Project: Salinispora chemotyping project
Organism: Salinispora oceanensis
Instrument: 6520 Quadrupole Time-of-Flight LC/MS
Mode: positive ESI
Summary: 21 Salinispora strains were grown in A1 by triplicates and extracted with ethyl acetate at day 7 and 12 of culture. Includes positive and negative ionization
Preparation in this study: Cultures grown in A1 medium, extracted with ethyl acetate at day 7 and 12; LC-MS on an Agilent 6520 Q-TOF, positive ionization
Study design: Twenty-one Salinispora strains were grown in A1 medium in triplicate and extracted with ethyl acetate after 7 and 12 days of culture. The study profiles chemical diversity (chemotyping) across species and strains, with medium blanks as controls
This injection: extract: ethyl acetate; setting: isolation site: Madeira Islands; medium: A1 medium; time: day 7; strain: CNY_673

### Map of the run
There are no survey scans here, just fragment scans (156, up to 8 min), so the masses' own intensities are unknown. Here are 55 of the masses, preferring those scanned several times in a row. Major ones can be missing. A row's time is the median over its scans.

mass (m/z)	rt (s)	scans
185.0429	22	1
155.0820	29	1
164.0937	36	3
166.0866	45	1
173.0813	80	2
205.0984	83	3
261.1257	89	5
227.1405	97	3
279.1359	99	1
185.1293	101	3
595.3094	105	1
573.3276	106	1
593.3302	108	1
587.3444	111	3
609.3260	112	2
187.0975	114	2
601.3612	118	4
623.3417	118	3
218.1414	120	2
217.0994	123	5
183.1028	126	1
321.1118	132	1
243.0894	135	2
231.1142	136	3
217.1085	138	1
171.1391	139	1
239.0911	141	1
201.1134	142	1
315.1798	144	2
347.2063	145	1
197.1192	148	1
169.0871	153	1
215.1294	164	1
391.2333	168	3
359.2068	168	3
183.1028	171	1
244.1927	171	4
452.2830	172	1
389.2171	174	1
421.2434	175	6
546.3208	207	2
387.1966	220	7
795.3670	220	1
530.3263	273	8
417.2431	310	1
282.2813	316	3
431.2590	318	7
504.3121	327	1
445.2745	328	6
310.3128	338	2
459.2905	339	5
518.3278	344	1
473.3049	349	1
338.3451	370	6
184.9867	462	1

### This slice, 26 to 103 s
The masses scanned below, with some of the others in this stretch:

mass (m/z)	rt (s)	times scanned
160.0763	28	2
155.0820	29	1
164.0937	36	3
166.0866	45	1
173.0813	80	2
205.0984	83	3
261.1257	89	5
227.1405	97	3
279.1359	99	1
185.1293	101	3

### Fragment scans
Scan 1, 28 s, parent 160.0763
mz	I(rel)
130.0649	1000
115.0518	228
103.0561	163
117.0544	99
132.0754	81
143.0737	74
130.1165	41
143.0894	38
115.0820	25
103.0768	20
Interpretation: Best ion formula, uncertain: C10H10NO+. This spectrum alone may not be enough to confirm it.
Peak formulas, by exact mass:
m/z 130.0649 C9H8N+

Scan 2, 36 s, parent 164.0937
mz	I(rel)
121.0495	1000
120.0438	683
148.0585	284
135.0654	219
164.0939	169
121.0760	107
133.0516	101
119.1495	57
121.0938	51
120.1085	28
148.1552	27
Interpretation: [M+H]+ of C7H9N5; best candidate, uncertain: 6-dimethylaminopurine, CN(C)c1ncnc2nc[nH]c12.
Peak formulas, by exact mass:
m/z 120.0438 C5H4N4+•
m/z 121.0495 C5H5N4+
m/z 133.0516 C6H5N4+
m/z 135.0654 C6H7N4+
m/z 164.0939 C7H10N5+ (precursor)
Chance of each structure for C7H9N5 [M+H]+:
6-dimethylaminopurine, CN(C)c1ncnc2nc[nH]c12 (0.70)
other (0.30)

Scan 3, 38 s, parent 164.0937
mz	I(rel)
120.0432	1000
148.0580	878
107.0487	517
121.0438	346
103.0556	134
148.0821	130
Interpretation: [M+H]+ of C7H9N5; best candidate, uncertain: 6-dimethylaminopurine, CN(C)c1ncnc2nc[nH]c12.
Peak formulas, by exact mass:
m/z 107.0487 C5H5N3+•
m/z 120.0432 C5H4N4+•
Chance of each structure:
6-dimethylaminopurine, CN(C)c1ncnc2nc[nH]c12 as [M+H]+ (0.62)
3,9-dimethyladenine, Cn1cnc2c(N)nc[n+](C)c21 as [M]+ (0.05)
9H-Purin-6-amine, N,9-dimethyl-, CNc1ncnc2c1ncn2C as [M+H]+ (0.03)
other (0.30)

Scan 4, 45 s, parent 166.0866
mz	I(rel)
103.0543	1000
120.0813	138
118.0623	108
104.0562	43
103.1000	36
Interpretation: [M+H]+ of C9H11NO2; best candidate, uncertain: Phenylalanine, NC(Cc1ccccc1)C(=O)O.
Peak formulas, by exact mass:
m/z 103.0543 C8H7+
m/z 120.0813 C8H10N+
Chance of each structure for C9H11NO2 [M+H]+:
Phenylalanine, NC(Cc1ccccc1)C(=O)O (0.65)
other (0.35)

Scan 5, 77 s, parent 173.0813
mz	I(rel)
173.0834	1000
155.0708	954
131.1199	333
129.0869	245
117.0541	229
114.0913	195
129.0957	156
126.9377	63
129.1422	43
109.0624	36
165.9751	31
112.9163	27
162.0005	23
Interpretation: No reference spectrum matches. Formula: undetermined. Mass differences fit H2O to 155.0708. By mass alone: 117.0541 C5H9O3+.

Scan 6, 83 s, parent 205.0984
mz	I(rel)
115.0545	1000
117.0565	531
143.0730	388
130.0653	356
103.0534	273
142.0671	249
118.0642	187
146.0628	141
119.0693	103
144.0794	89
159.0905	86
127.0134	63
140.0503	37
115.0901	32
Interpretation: Likely formula C11H12N2O2 ([M+H]+, ion C11H13N2O2+).
Peak formulas, by exact mass:
m/z 103.0534 C8H7+
m/z 115.0545 C9H7+
m/z 117.0565 C8H7N+•
m/z 118.0642 C8H8N+
m/z 130.0653 C9H8N+
m/z 143.0730 C10H9N+•
m/z 159.0905 C10H11N2+

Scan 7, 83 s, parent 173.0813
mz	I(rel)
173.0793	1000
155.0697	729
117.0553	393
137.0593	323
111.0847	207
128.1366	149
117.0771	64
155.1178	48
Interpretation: Likely formula C8H12O4 ([M+H]+, ion C8H13O4+).
Peak formulas, by exact mass:
m/z 117.0553 C5H9O3+
m/z 137.0593 C8H9O2+
m/z 155.0697 C8H11O3+
m/z 173.0793 C8H13O4+ (precursor)
Chance of each structure for C8H12O4 [M+H]+:
2-(5-hydroxy-2-oxocyclohexyl)acetic acid, O=C(O)CC1CC(O)CCC1=O (0.09)
2-(3,3-dimethyl-5-oxooxolan-2-yl)acetic acid, CC1(C)CC(=O)OC1CC(=O)O (0.05)
other (0.86)

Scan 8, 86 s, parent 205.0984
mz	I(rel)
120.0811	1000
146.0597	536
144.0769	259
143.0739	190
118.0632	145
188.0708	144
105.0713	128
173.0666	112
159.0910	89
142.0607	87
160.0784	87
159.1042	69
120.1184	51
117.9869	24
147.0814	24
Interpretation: Likely formula C11H12N2O2 ([M+H]+, ion C11H13N2O2+).
Peak formulas, by exact mass:
m/z 120.0811 C8H10N+
m/z 143.0739 C10H9N+•
m/z 146.0597 C9H8NO+
m/z 159.0910 C10H11N2+
m/z 188.0708 C11H10NO2+

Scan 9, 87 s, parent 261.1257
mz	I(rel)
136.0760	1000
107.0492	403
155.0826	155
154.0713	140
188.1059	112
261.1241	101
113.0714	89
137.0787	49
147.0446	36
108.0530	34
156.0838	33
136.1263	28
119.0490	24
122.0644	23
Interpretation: Tentative: cyclo(tyrosyl-prolyl) (C14H16N2O3, [M+H]+), O=C1C(Cc2ccc(O)cc2)N=C(O)C2CCCN12, or a close isomer. Belongs to Organic acids and derivatives > Carboxylic acids and derivatives.
Peak formulas, by exact mass:
m/z 107.0492 C7H7O+
m/z 113.0714 C5H9N2O+
m/z 119.0490 C8H7O+
m/z 136.0760 C8H10NO+
m/z 147.0446 C9H7O2+
m/z 188.1059 C12H14NO+
m/z 261.1241 C14H17N2O3+ (precursor)

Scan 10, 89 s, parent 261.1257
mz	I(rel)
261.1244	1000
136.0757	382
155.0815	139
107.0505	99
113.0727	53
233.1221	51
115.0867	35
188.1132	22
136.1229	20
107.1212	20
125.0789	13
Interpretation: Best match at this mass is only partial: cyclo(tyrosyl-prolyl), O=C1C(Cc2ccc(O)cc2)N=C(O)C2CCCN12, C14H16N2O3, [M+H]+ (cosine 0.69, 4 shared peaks). Formula: undetermined. By mass alone: 115.0867 C5H11N2O+.

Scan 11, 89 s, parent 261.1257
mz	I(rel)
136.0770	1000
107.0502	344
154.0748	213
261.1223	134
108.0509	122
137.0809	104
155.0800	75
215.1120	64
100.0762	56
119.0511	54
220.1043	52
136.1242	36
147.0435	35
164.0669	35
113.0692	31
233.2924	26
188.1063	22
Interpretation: Composition C14H17N2O3+; not identified further. A better scan would help confirm this.

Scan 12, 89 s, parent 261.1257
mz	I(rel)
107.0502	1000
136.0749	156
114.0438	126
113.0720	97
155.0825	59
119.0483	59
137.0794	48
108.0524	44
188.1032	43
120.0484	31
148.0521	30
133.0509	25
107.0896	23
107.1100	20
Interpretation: Composition C14H17N2O3+; not identified further. A better scan would help confirm this.

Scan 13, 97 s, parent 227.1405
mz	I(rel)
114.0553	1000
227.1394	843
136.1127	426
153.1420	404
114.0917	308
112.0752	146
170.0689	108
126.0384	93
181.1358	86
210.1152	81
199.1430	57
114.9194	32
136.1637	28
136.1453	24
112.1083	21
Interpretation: Likely formula C11H18N2O3 ([M+H]+, ion C11H19N2O3+).
Peak formulas, by exact mass:
m/z 112.0752 C6H10NO+
m/z 114.0553 C5H8NO2+
m/z 114.0917 C6H12NO+
m/z 136.1127 C9H14N+
m/z 170.0689 C7H10N2O3+•
m/z 199.1430 C10H19N2O2+
m/z 227.1394 C11H19N2O3+ (precursor)
Chance of each structure for C11H18N2O3 [M+H]+:
cyclo(2-Hydroxy-Pro-Leu), CC(C)CC1NC(=O)C2(O)CCCN2C1=O (0.08)
cyclo(L-Leu-L-4-Hyp), CC(C)CC1NC(=O)C2CC(O)CN2C1=O (0.06)
Staphyloamide A, CCC(C)C1NC(=O)C2(O)CCCN2C1=O (0.04)
CCC(C)C1NC(=O)C2CC(O)CN2C1=O (0.03)
other (0.79)

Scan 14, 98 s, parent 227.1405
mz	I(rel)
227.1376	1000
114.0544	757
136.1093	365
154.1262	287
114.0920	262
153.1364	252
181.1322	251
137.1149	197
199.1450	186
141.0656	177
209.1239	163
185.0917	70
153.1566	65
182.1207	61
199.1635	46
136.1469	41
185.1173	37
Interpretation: Best ion formula, uncertain: C11H19N2O3+.
Peak formulas, by exact mass:
m/z 114.0544 C5H8NO2+
m/z 114.0920 C6H12NO+
m/z 141.0656 C6H9N2O2+
m/z 181.1322 C10H17N2O+
m/z 185.0917 C8H13N2O3+
m/z 185.1173 C10H17O3+
m/z 199.1450 C10H19N2O2+
m/z 227.1376 C11H19N2O3+ (precursor)
Chance of each structure for C11H18N2O3 [M+H]+:
cyclo(2-Hydroxy-Pro-Leu), CC(C)CC1NC(=O)C2(O)CCCN2C1=O (0.13)
Staphyloamide A, CCC(C)C1NC(=O)C2(O)CCCN2C1=O (0.08)
cyclo(L-Leu-L-4-Hyp), CC(C)CC1NC(=O)C2CC(O)CN2C1=O (0.05)
CCC(C)C1NC(=O)C2CC(O)CN2C1=O (0.03)
other (0.71)

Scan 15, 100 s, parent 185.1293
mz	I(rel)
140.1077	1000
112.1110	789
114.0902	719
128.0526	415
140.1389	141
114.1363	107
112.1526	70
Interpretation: Composition C9H17N2O2+; not identified further. Likely class: Carboxylic acids and derivatives.
Peak formulas, by exact mass:
m/z 112.1110 C7H14N+
m/z 114.0902 C6H12NO+
m/z 140.1077 C8H14NO+
Chance of each structure for C9H16N2O2 [M+H]+:
3-methyl-6-(2-methylpropyl)piperazine-2,5-dione, CC(C)CC1NC(=O)C(C)NC1=O (0.10)
3-[(2S)-Butan-2-yl]-6-methylpiperazine-2,5-dione, CCC(C)C1NC(=O)C(C)NC1=O (0.08)
other (0.82)

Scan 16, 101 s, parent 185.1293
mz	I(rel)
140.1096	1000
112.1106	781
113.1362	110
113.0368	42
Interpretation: Composition C9H17N2O2+; not identified further. A better scan would help confirm this. Some main peaks are unassigned, so the spectrum may be mixed.

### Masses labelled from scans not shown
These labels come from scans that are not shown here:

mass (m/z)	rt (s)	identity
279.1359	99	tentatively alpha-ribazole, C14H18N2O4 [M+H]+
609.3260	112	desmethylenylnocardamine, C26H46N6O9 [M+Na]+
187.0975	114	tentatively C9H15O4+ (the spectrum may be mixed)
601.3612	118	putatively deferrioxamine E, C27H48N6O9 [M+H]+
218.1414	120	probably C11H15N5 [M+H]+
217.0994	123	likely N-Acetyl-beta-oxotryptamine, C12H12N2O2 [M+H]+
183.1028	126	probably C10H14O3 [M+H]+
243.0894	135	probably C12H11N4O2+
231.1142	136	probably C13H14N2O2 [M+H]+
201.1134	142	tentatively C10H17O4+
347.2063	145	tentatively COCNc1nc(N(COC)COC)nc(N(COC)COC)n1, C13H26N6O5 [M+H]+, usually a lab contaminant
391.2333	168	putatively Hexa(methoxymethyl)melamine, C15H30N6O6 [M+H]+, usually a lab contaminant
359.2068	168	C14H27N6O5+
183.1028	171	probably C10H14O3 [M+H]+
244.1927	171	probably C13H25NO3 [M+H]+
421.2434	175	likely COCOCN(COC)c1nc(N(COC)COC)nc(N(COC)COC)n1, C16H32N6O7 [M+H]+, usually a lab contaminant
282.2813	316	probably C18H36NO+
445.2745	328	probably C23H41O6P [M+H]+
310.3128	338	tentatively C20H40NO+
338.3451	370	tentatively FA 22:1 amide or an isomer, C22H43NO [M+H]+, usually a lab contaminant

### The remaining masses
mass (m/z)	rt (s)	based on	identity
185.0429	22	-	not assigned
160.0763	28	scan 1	tentatively C10H10NO+
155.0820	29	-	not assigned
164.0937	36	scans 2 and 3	tentatively 6-dimethylaminopurine, C7H9N5 [M+H]+
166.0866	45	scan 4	tentatively Phenylalanine, C9H11NO2 [M+H]+
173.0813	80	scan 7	probably C8H12O4 [M+H]+
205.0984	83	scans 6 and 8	probably C11H12N2O2 [M+H]+
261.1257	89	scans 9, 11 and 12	tentatively cyclo(tyrosyl-prolyl) or an isomer, C14H16N2O3 [M+H]+
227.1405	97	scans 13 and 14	probably C11H18N2O3 [M+H]+
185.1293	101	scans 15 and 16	C9H17N2O2+
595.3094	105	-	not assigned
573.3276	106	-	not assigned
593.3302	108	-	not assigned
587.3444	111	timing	probably [M+H]+ of the molecule that gives 609.3260 (desmethylenylnocardamine)
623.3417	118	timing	probably [M+Na]+ of the molecule that gives 601.3612 (putatively deferrioxamine E)
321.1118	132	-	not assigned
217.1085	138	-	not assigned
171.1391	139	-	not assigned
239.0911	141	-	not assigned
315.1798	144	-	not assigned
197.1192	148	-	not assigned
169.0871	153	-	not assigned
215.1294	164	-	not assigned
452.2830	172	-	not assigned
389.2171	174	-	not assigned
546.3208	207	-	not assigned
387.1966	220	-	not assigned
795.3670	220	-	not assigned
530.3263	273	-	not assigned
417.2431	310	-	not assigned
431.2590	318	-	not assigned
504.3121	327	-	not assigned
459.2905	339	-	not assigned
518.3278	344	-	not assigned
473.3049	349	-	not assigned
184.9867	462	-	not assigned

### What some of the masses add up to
- At 112 s, 2 masses probably come from one molecule, desmethylenylnocardamine (C26H46N6O9): 609.3260 [M+Na]+ and 587.3444 [M+H]+.
- At 118 s, 2 masses probably come from one molecule, putatively deferrioxamine E (C27H48N6O9): 601.3612 [M+H]+ and 623.3417 [M+Na]+.